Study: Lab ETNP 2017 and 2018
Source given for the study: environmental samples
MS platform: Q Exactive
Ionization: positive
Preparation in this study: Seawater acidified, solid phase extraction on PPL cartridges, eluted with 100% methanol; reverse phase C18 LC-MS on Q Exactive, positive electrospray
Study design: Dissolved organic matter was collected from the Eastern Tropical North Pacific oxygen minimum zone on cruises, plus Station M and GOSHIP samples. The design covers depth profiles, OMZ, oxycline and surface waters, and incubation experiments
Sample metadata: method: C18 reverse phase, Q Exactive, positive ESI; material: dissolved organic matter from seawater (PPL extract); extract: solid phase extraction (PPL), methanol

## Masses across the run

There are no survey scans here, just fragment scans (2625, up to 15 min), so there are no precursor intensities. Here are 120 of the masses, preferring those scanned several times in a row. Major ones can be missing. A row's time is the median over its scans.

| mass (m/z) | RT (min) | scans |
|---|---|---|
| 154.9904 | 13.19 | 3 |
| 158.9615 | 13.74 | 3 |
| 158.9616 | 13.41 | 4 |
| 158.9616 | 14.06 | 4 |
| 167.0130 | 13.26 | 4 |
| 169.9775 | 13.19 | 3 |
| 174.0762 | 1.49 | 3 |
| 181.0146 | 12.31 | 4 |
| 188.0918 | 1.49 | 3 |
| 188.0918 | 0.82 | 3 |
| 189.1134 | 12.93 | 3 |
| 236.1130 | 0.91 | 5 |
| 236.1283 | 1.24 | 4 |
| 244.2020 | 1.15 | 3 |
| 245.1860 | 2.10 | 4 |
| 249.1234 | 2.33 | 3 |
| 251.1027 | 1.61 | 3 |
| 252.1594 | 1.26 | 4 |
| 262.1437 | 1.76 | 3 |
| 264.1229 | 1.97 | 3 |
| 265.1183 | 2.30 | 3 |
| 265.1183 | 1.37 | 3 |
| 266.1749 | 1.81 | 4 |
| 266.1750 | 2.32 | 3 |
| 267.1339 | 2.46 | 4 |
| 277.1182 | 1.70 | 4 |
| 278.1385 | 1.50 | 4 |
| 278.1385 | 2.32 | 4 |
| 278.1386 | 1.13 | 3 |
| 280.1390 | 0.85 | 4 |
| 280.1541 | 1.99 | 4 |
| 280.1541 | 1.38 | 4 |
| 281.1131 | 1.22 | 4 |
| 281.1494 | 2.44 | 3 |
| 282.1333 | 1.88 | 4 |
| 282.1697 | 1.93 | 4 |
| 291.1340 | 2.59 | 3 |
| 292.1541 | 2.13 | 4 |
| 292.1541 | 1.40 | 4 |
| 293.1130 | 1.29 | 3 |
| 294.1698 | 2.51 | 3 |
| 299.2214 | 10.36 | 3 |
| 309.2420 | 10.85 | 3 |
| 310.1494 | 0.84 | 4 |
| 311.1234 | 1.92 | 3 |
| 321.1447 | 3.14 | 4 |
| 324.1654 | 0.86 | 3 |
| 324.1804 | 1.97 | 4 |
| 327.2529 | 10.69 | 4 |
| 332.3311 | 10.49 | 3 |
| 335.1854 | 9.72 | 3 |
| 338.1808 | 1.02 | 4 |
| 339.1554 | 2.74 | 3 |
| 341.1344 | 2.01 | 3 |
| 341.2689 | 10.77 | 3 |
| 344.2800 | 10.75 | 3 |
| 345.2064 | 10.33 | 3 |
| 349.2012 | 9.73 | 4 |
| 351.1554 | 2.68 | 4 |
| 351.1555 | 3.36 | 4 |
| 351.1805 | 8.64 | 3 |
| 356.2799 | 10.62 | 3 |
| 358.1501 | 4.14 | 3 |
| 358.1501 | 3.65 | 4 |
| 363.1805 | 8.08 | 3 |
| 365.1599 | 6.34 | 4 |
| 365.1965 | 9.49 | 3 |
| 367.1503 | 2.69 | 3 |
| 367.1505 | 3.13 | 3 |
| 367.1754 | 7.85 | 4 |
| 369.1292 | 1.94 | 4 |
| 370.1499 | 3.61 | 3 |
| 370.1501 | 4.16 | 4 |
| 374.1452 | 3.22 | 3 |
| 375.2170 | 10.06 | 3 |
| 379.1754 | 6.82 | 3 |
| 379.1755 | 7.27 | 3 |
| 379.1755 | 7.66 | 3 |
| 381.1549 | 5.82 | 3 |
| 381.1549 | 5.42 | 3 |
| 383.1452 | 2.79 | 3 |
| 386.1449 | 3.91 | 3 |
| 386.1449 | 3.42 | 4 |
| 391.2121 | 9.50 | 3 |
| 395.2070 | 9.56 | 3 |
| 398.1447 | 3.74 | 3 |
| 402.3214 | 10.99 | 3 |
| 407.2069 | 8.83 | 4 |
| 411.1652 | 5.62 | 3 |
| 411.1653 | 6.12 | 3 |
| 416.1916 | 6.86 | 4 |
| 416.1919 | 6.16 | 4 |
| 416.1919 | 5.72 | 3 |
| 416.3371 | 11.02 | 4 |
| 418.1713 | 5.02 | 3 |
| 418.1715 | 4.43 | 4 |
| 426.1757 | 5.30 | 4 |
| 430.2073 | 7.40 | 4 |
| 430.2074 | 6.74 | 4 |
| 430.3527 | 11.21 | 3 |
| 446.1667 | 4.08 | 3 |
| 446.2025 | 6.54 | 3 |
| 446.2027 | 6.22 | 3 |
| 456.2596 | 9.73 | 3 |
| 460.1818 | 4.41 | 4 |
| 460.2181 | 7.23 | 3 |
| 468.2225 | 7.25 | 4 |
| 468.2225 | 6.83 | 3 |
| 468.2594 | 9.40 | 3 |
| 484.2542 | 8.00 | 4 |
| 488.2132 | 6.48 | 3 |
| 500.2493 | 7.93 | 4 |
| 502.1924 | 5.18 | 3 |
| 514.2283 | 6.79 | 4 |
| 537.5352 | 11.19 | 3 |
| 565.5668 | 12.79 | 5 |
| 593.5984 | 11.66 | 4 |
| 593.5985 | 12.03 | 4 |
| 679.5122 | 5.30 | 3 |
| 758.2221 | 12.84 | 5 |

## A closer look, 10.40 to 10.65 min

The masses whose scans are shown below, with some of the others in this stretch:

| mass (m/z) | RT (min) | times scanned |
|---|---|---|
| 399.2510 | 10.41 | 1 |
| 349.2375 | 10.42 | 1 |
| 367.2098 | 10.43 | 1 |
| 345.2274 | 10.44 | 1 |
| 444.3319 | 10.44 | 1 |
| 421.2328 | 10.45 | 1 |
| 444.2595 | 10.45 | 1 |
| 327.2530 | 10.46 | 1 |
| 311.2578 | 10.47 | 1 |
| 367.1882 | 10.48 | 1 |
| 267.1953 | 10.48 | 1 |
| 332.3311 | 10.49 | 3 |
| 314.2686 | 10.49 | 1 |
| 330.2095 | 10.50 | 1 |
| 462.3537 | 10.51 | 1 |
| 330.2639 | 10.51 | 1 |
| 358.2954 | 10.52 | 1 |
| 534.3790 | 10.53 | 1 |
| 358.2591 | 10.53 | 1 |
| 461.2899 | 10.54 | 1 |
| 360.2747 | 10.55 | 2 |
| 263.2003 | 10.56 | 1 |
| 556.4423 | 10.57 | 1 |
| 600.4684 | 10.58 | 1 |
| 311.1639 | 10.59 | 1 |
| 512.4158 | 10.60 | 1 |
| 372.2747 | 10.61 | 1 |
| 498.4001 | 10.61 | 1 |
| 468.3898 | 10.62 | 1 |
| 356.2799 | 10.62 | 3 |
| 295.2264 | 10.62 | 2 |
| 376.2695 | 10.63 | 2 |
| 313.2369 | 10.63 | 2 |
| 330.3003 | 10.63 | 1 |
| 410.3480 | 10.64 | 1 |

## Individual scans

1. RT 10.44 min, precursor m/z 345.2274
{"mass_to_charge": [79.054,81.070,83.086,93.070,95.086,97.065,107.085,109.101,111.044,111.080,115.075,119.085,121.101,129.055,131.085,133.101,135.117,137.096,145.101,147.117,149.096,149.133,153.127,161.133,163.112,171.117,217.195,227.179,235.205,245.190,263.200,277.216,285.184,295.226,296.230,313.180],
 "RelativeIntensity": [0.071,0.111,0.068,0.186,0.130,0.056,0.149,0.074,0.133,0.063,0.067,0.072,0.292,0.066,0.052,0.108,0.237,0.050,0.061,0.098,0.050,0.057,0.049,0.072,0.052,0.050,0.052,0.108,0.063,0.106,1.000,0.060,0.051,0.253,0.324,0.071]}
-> Ion C18H33O6+, likely [M+H]+ of C18H32O6; structure open. Likely class: Fatty Acyls. This scan alone may not settle the call.
Annotated peaks: 79.054: C6H7+ | 81.070: C6H9+ | 83.086: C6H11+ | 93.070: C7H9+ | 95.086: C7H11+ | 97.065: C6H9O+ | 107.085: C8H11+ | 109.101: C8H13+ | 111.044: C6H7O2+ | 111.080: C7H11O+ | 115.075: C6H11O2+ | 119.085: C9H11+ | 121.101: C9H13+ | 129.055: C6H9O3+ | 131.085: C10H11+ | 133.101: C10H13+ | 135.117: C10H15+ | 137.096: C9H13O+ | 145.101: C11H13+ | 147.117: C11H15+ | 149.096: C10H13O+ | 149.133: C11H17+ | 153.127: C10H17O+ | 161.133: C12H17+ | 163.112: C11H15O+ | 171.117: C13H15+ | 217.195: C16H25+ | 227.179: C17H23+ | 235.205: C16H27O+ | 245.190: C17H25O+ | 263.200: C17H27O2+

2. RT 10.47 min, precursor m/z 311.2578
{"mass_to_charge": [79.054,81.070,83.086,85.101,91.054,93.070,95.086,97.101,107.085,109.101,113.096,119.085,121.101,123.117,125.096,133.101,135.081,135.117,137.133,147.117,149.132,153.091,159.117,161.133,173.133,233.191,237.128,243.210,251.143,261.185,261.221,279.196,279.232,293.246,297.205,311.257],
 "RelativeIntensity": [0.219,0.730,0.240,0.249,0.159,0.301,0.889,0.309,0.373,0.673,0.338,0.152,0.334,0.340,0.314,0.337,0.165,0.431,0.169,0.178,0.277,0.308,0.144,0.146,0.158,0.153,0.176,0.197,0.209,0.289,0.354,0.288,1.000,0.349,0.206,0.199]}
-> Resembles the [M+H]+ spectrum of FA 18:2;O (m/z 297.2424); the precursor differs by +CH2. Ion C19H35O3+, neutral C19H34O3. The link is tentative.
Annotated peaks: 79.054: C6H7+ | 81.070: C6H9+ | 83.086: C6H11+ | 85.101: C6H13+ | 91.054: C7H7+ | 93.070: C7H9+ | 95.086: C7H11+ | 97.101: C7H13+ | 107.085: C8H11+ | 109.101: C8H13+ | 113.096: C7H13O+ | 119.085: C9H11+ | 121.101: C9H13+ | 123.117: C9H15+ | 125.096: C8H13O+ | 133.101: C10H13+ | 135.081: C9H11O+ | 135.117: C10H15+ | 137.133: C10H17+ | 147.117: C11H15+ | 149.132: C11H17+ | 159.117: C12H15+ | 161.133: C12H17+ | 243.210: C18H27+ | 261.221: C18H29O+ | 279.232: C18H31O2+ loss of CH4O | 311.257: C19H35O3+ precursor

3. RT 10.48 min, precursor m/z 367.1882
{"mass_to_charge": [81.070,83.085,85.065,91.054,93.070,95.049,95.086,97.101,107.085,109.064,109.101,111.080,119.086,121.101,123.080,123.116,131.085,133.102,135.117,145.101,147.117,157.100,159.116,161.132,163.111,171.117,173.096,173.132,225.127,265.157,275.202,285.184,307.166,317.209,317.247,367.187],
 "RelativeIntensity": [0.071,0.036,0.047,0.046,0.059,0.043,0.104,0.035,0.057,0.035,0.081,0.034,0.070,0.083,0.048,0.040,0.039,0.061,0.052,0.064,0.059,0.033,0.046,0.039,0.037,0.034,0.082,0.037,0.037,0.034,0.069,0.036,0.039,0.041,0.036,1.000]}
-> Ion C18H32KO5+, likely [M+K]+ of C18H32O5; structure open. Another ion of the same compound would help confirm this.
Annotated peaks: 81.070: C6H9+ | 83.085: C6H11+ | 85.065: C5H9O+ | 91.054: C7H7+ | 93.070: C7H9+ | 95.049: C6H7O+ | 95.086: C7H11+ | 97.101: C7H13+ | 107.085: C8H11+ | 109.064: C7H9O+ | 109.101: C8H13+ | 111.080: C7H11O+ | 119.086: C9H11+ | 121.101: C9H13+ | 123.080: C8H11O+ | 123.116: C9H15+ | 131.085: C10H11+ | 133.102: C10H13+ | 135.117: C10H15+ | 145.101: C11H13+ | 147.117: C11H15+ | 157.100: C12H13+ | 159.116: C12H15+ | 161.132: C12H17+ | 163.111: C11H15O+ | 171.117: C13H15+ | 173.096: C12H13O+ | 173.132: C13H17+ | 307.166: C16H28KO3+ loss of C2H4O2 | 367.187: C18H32KO5+ precursor

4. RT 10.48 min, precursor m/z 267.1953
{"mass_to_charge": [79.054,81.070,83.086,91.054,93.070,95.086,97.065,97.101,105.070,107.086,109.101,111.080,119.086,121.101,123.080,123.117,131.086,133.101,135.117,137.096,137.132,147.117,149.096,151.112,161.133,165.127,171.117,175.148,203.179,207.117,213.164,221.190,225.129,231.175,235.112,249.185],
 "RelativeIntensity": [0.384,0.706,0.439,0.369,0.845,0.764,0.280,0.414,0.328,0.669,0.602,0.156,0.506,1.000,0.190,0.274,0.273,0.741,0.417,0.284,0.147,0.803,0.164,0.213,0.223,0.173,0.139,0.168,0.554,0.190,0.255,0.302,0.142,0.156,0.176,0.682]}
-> Composition C16H27O3+; not identified further. Possibly formed in the source.
Annotated peaks: 79.054: C6H7+ | 81.070: C6H9+ | 83.086: C6H11+ | 91.054: C7H7+ | 93.070: C7H9+ | 95.086: C7H11+ | 97.065: C6H9O+ | 97.101: C7H13+ | 105.070: C8H9+ | 107.086: C8H11+ | 109.101: C8H13+ | 111.080: C7H11O+ | 119.086: C9H11+ | 121.101: C9H13+ | 123.080: C8H11O+ | 123.117: C9H15+ | 131.086: C10H11+ | 133.101: C10H13+ | 135.117: C10H15+ | 137.096: C9H13O+ | 137.132: C10H17+ | 147.117: C11H15+ | 149.096: C10H13O+ | 151.112: C10H15O+ | 161.133: C12H17+ | 165.127: C11H17O+ | 171.117: C13H15+ | 175.148: C13H19+ loss of C3H8O3 | 203.179: C15H23+ loss of CH2O2 + H2O | 213.164: C16H21+ loss of 3 H2O | 221.190: C15H25O+ loss of CH2O2 | 231.175: C16H23O+ loss of 2 H2O | 249.185: C16H25O2+ loss of H2O

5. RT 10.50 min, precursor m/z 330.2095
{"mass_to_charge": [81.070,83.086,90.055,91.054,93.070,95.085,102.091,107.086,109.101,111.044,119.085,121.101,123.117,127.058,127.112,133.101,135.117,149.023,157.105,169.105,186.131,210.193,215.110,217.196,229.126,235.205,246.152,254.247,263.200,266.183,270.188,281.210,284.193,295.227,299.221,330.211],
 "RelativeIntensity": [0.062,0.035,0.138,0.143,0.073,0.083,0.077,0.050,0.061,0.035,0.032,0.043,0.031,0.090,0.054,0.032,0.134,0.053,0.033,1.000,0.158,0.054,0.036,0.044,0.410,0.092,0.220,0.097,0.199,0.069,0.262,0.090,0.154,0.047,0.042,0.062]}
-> Ion C17H32NO3S+, likely [M+H]+ of C17H31NO3S; structure open.
Annotated peaks: 81.070: C6H9+ | 90.055: C3H8NO2+ | 91.054: C7H7+ | 93.070: C7H9+ | 95.085: C7H11+ | 102.091: C5H12NO+ | 107.086: C8H11+ | 109.101: C8H13+ | 121.101: C9H13+ | 127.058: C7H11S+ | 127.112: C8H15O+ | 135.117: C10H15+ | 169.105: C10H17S+ | 186.131: C10H20NS+ | 217.196: C16H25+ | 229.126: C12H21O2S+ | 235.205: C16H27O+ loss of CH5NO2S | 246.152: C12H24NO2S+ loss of C5H8O | 254.247: C16H32NO+ loss of CO2S | 263.200: C17H27O2+ | 270.188: C15H28NOS+ loss of C2H4O2 | 281.210: C17H29O3+ loss of H3NS | 330.211: C17H32NO3S+ precursor

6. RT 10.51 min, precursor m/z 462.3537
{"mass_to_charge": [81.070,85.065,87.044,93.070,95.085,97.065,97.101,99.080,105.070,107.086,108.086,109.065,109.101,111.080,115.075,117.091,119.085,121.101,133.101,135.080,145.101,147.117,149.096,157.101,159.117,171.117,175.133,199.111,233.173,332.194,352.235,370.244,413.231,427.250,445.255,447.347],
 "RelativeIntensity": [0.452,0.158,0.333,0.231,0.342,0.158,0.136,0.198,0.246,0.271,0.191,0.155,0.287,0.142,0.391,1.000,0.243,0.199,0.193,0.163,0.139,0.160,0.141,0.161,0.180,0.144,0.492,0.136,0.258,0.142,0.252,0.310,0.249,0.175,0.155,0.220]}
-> By mass alone: 171.117 C13H15+, 159.117 C12H15+, 157.101 C12H13+, 149.096 C10H13O+, 147.117 C11H15+, 145.101 C11H13+, 135.080 C9H11O+, 133.101 C10H13+, 121.101 C9H13+, 119.085 C9H11+, 117.091 C6H13O2+, 115.075 C6H11O2+, 111.080 C7H11O+, 109.101 C8H13+, 109.065 C7H9O+, 107.086 C8H11+, 105.070 C8H9+, 99.080 C6H11O+, 97.101 C7H13+, 97.065 C6H9O+, 95.085 C7H11+, 93.070 C7H9+, 87.044 C4H7O2+, 85.065 C5H9O+, 81.070 C6H9+.

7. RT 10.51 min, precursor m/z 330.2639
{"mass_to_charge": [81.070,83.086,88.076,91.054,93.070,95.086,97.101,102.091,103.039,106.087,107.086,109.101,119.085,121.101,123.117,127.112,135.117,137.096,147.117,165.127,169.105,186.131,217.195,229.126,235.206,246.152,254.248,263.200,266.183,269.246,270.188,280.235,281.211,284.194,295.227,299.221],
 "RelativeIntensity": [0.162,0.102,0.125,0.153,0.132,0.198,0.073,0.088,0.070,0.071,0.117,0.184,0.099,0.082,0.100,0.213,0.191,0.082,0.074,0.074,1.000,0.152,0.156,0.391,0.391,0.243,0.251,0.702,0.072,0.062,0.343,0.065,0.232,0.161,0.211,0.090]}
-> Composition C18H36NO4+; not identified further.
Annotated peaks: 81.070: C6H9+ | 83.086: C6H11+ | 91.054: C7H7+ | 93.070: C7H9+ | 95.086: C7H11+ | 97.101: C7H13+ | 103.039: C4H7O3+ | 107.086: C8H11+ | 109.101: C8H13+ | 119.085: C9H11+ | 121.101: C9H13+ | 123.117: C9H15+ | 127.112: C8H15O+ | 135.117: C10H15+ | 137.096: C9H13O+ | 147.117: C11H15+ | 165.127: C11H17O+ | 217.195: C16H25+ | 235.206: C16H27O+ | 254.248: C16H32NO+ loss of C2H4O3 | 263.200: C17H27O2+ | 281.211: C17H29O3+ | 295.227: C18H31O3+ loss of H2O + NH3 | 299.221: C17H31O4+ loss of CH5N

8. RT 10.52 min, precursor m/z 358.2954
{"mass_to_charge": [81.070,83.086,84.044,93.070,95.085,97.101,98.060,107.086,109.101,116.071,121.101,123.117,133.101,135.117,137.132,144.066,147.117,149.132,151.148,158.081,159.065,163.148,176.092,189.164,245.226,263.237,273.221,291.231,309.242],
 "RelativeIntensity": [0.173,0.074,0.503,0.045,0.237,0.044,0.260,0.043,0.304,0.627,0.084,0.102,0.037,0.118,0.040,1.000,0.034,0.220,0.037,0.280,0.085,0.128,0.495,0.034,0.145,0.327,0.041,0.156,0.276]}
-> Ion formula probably C20H40NO4+.
Annotated peaks: 81.070: C6H9+ | 83.086: C6H11+ | 93.070: C7H9+ | 95.085: C7H11+ | 97.101: C7H13+ | 107.086: C8H11+ | 109.101: C8H13+ | 121.101: C9H13+ | 123.117: C9H15+ | 135.117: C10H15+ | 149.132: C11H17+ | 158.081: C7H12NO3+ | 159.065: C7H11O4+ | 163.148: C12H19+ | 176.092: C7H14NO4+ | 245.226: C18H29+ | 263.237: C18H31O+ | 273.221: C19H29O+ | 291.231: C19H31O2+ | 309.242: C19H33O3+

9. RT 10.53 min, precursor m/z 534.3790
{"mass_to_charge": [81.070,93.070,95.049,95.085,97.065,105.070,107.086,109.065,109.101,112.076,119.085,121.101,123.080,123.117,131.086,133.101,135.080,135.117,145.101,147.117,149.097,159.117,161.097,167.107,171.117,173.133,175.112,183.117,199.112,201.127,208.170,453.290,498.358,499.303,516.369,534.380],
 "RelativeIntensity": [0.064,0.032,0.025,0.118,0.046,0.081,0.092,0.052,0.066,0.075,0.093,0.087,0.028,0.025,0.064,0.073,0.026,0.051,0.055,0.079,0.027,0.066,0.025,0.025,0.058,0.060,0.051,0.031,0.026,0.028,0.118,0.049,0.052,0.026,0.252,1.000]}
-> Composition C31H52NO6+; not identified further.
Annotated peaks: 81.070: C6H9+ | 93.070: C7H9+ | 95.049: C6H7O+ | 95.085: C7H11+ | 97.065: C6H9O+ | 105.070: C8H9+ | 107.086: C8H11+ | 109.065: C7H9O+ | 109.101: C8H13+ | 112.076: C6H10NO+ | 119.085: C9H11+ | 121.101: C9H13+ | 123.080: C8H11O+ | 123.117: C9H15+ | 131.086: C10H11+ | 133.101: C10H13+ | 135.080: C9H11O+ | 135.117: C10H15+ | 145.101: C11H13+ | 147.117: C11H15+ | 149.097: C10H13O+ | 159.117: C12H15+ | 161.097: C11H13O+ | 167.107: C10H15O2+ | 171.117: C13H15+ | 173.133: C13H17+ | 175.112: C12H15O+ | 183.117: C14H15+ | 199.112: C14H15O+ | 201.127: C14H17O+ | 208.170: C13H22NO+ | 498.358: C31H48NO4+ loss of 2 H2O | 516.369: C31H50NO5+ loss of H2O | 534.380: C31H52NO6+ precursor

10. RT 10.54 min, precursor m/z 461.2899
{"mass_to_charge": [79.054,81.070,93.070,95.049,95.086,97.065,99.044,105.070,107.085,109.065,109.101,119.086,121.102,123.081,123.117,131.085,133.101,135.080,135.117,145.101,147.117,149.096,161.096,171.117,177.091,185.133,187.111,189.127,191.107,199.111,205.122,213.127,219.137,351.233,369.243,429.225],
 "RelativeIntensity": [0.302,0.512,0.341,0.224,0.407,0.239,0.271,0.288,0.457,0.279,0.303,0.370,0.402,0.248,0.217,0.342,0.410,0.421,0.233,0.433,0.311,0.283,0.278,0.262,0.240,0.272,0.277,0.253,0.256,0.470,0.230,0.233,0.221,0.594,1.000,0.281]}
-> Composition C27H41O6+; not identified further.
Annotated peaks: 79.054: C6H7+ | 81.070: C6H9+ | 93.070: C7H9+ | 95.049: C6H7O+ | 95.086: C7H11+ | 97.065: C6H9O+ | 99.044: C5H7O2+ | 105.070: C8H9+ | 107.085: C8H11+ | 109.065: C7H9O+ | 109.101: C8H13+ | 119.086: C9H11+ | 121.102: C9H13+ | 123.081: C8H11O+ | 123.117: C9H15+ | 131.085: C10H11+ | 133.101: C10H13+ | 135.080: C9H11O+ | 135.117: C10H15+ | 145.101: C11H13+ | 147.117: C11H15+ | 149.096: C10H13O+ | 161.096: C11H13O+ | 171.117: C13H15+ | 177.091: C11H13O2+ | 185.133: C14H17+ | 187.111: C13H15O+ | 189.127: C13H17O+ | 191.107: C12H15O2+ | 199.111: C14H15O+ | 205.122: C13H17O2+ | 213.127: C15H17O+ | 219.137: C14H19O2+ | 351.233: C24H31O2+ | 369.243: C24H33O3+ loss of C3H8O3

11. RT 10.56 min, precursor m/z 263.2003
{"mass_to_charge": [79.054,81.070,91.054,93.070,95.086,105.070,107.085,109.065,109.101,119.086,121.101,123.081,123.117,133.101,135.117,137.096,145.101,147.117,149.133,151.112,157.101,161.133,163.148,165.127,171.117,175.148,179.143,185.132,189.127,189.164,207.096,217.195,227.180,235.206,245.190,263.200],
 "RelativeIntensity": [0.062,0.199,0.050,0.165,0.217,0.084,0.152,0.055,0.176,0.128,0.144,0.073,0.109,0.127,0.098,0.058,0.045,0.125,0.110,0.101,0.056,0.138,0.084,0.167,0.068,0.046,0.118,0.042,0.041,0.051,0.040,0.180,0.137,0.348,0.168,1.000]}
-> Composition C17H27O2+; not identified further.
Annotated peaks: 79.054: C6H7+ | 81.070: C6H9+ | 91.054: C7H7+ | 93.070: C7H9+ | 95.086: C7H11+ | 105.070: C8H9+ | 107.085: C8H11+ | 109.065: C7H9O+ | 109.101: C8H13+ | 119.086: C9H11+ | 121.101: C9H13+ | 123.081: C8H11O+ | 123.117: C9H15+ | 133.101: C10H13+ | 135.117: C10H15+ | 137.096: C9H13O+ | 145.101: C11H13+ | 147.117: C11H15+ | 149.133: C11H17+ | 151.112: C10H15O+ | 161.133: C12H17+ | 163.148: C12H19+ | 165.127: C11H17O+ loss of C6H10O | 175.148: C13H19+ loss of C4H8O2 | 179.143: C12H19O+ loss of C5H8O | 185.132: C14H17+ | 189.127: C13H17O+ loss of C4H10O | 189.164: C14H21+ loss of C3H6O2 | 217.195: C16H25+ loss of CH2O2 | 227.180: C17H23+ loss of 2 H2O | 235.206: C16H27O+ loss of CO | 245.190: C17H25O+ loss of H2O | 263.200: C17H27O2+ precursor

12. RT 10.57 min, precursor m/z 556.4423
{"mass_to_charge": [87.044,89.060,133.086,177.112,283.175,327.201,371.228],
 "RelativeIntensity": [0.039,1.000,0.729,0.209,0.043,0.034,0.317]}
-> [M+NH4]+ of C28H58O9; probably Octaethylene glycol monododecyl ether, CCCCCCCCCCCCOCCOCCOCCOCCOCCOCCOCCOCCO or a near isomer.
Annotated peaks: 89.060: C4H9O2+ | 133.086: C6H13O3+ | 177.112: C8H17O4+ | 283.175: C12H27O7+ | 371.228: C16H35O9+

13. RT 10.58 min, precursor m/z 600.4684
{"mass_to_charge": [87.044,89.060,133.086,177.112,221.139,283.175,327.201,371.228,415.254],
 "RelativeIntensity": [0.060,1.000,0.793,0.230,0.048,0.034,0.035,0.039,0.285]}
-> [M+NH4]+ of C30H62O10; probably Polidocanol, CCCCCCCCCCCCOCCOCCOCCOCCOCCOCCOCCOCCOCCO or a near isomer.
Annotated peaks: 87.044: C4H7O2+ | 89.060: C4H9O2+ | 133.086: C6H13O3+ | 177.112: C8H17O4+ | 221.139: C10H21O5+ | 415.254: C18H39O10+

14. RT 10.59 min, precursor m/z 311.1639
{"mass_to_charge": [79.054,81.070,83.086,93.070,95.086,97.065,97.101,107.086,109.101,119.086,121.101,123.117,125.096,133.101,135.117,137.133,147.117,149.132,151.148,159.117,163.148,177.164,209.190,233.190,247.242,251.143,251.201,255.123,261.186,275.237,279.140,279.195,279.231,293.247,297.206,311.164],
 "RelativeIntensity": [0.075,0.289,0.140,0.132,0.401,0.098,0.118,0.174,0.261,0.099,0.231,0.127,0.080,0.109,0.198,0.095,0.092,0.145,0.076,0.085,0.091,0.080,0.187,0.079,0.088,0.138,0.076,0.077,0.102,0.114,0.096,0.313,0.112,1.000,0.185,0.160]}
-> Composition C20H23O3+; not identified further. This scan alone may not settle the call.
Annotated peaks: 79.054: C6H7+ | 81.070: C6H9+ | 83.086: C6H11+ | 93.070: C7H9+ | 95.086: C7H11+ | 97.065: C6H9O+ | 97.101: C7H13+ | 107.086: C8H11+ | 109.101: C8H13+ | 119.086: C9H11+ | 121.101: C9H13+ | 123.117: C9H15+ | 125.096: C8H13O+ | 133.101: C10H13+ | 135.117: C10H15+ | 137.133: C10H17+ | 147.117: C11H15+ | 149.132: C11H17+ | 159.117: C12H15+ | 163.148: C12H19+ | 251.143: C18H19O+ loss of C2H4O2 | 311.164: C20H23O3+ precursor

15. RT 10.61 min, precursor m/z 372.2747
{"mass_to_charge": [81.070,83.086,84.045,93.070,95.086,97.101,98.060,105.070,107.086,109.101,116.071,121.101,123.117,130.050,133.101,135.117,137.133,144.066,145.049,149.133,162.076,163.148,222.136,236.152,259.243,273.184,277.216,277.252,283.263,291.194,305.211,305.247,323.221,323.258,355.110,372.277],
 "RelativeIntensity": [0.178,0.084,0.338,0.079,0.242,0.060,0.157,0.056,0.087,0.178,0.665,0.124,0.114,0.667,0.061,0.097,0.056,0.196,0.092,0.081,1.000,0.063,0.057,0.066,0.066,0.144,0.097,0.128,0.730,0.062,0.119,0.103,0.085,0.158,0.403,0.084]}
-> Ion C20H38NO5+, likely [M+H]+ of C20H37NO5; structure open.
Annotated peaks: 81.070: C6H9+ | 83.086: C6H11+ | 84.045: C4H6NO+ | 93.070: C7H9+ | 95.086: C7H11+ | 97.101: C7H13+ | 98.060: C5H8NO+ | 105.070: C8H9+ | 107.086: C8H11+ | 109.101: C8H13+ | 116.071: C5H10NO2+ | 121.101: C9H13+ | 123.117: C9H15+ | 130.050: C5H8NO3+ | 133.101: C10H13+ | 135.117: C10H15+ | 137.133: C10H17+ | 144.066: C6H10NO3+ | 145.049: C6H9O4+ | 149.133: C11H17+ | 162.076: C6H12NO4+ | 163.148: C12H19+ | 273.184: C18H25O2+ | 277.216: C18H29O2+ | 277.252: C19H33O+ loss of CH5NO4 | 283.263: C18H35O2+ loss of C2H3NO3 | 305.211: C19H29O3+ | 323.221: C19H31O4+ | 372.277: C20H38NO5+ precursor

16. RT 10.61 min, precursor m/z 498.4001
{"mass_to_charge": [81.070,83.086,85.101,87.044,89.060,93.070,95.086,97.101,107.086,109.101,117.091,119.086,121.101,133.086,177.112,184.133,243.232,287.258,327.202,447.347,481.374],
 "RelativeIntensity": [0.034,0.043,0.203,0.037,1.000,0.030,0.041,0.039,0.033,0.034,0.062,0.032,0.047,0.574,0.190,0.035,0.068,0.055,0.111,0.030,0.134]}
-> Tentatively CCCCCCCCCCCOCCOCCOCCOCCOCCOCCOCCO or a related isomer (C25H52O8, [M+NH4]+).
Annotated peaks: 83.086: C6H11+ | 85.101: C6H13+ | 89.060: C4H9O2+ | 95.086: C7H11+ | 117.091: C6H13O2+ | 121.101: C9H13+ | 133.086: C6H13O3+ | 177.112: C8H17O4+ | 243.232: C15H31O2+ | 327.202: C14H31O8+ | 481.374: C25H53O8+ loss of NH3

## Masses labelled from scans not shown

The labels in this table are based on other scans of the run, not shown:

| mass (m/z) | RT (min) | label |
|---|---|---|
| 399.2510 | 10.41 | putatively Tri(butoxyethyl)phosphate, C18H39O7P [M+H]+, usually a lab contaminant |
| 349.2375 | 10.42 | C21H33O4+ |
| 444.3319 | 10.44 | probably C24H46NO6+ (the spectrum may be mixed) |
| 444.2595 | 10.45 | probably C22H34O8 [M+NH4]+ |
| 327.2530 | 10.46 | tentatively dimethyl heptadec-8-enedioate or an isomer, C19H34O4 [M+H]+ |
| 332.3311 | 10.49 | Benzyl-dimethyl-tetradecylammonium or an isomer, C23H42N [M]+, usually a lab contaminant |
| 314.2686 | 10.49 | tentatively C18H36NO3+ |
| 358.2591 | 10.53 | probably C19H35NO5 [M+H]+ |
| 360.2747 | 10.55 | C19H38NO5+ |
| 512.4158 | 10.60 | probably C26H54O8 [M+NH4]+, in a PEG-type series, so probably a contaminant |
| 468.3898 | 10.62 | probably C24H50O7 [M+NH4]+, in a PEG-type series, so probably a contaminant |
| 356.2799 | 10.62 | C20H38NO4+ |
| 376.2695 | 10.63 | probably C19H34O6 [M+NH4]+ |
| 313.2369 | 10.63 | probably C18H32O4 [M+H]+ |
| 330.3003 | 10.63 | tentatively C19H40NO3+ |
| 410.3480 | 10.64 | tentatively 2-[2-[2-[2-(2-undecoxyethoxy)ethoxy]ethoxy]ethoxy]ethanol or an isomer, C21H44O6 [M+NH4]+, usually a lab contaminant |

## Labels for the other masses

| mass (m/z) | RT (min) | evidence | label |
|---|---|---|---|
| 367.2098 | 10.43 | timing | probably [M+Na]+ of the molecule that gives 345.2274 (C18H32O6) |
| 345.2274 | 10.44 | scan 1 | probably C18H32O6 [M+H]+ |
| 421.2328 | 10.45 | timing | probably [M+Na]+ of the molecule that gives 399.2510 (putatively Tri(butoxyethyl)phosphate), usually a lab contaminant |
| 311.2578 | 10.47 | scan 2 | probably C19H34O3 [M+H]+ |
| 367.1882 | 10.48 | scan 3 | probably C18H32O5 [M+K]+ |
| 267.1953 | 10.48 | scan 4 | C16H27O3+ |
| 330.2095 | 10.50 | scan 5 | probably C17H31NO3S [M+H]+ |
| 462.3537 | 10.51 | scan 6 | not assigned |
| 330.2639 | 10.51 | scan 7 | C18H36NO4+ |
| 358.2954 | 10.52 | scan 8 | tentatively C20H40NO4+ |
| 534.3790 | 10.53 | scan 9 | C31H52NO6+ |
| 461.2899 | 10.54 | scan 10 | C27H41O6+ |
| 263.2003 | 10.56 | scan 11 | C17H27O2+ |
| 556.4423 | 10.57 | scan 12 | likely Octaethylene glycol monododecyl ether or an isomer, C28H58O9 [M+NH4]+, usually a lab contaminant |
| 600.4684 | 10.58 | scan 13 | likely Polidocanol or an isomer, C30H62O10 [M+NH4]+, usually a lab contaminant |
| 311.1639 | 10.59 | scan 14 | probably C20H23O3+ |
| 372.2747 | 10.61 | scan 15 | probably C20H37NO5 [M+H]+ |
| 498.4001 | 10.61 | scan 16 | tentatively CCCCCCCCCCCOCCOCCOCCOCCOCCOCCOCCO or an isomer, C25H52O8 [M+NH4]+, usually a lab contaminant |
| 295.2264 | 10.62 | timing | probably [M+H-H2O]+ of the molecule that gives 313.2369 (C18H32O4) |

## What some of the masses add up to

- At 10.41 min, 2 masses probably come from one molecule, putatively Tri(butoxyethyl)phosphate (C18H39O7P), usually a lab contaminant: 399.2510 [M+H]+ and 421.2328 [M+Na]+.
- At 10.44 min, 2 masses probably come from one molecule, C18H32O6: 345.2274 [M+H]+ and 367.2098 [M+Na]+.
- At 10.63 min, 2 masses probably come from one molecule, C18H32O4: 313.2369 [M+H]+ and 295.2264 [M+H-H2O]+.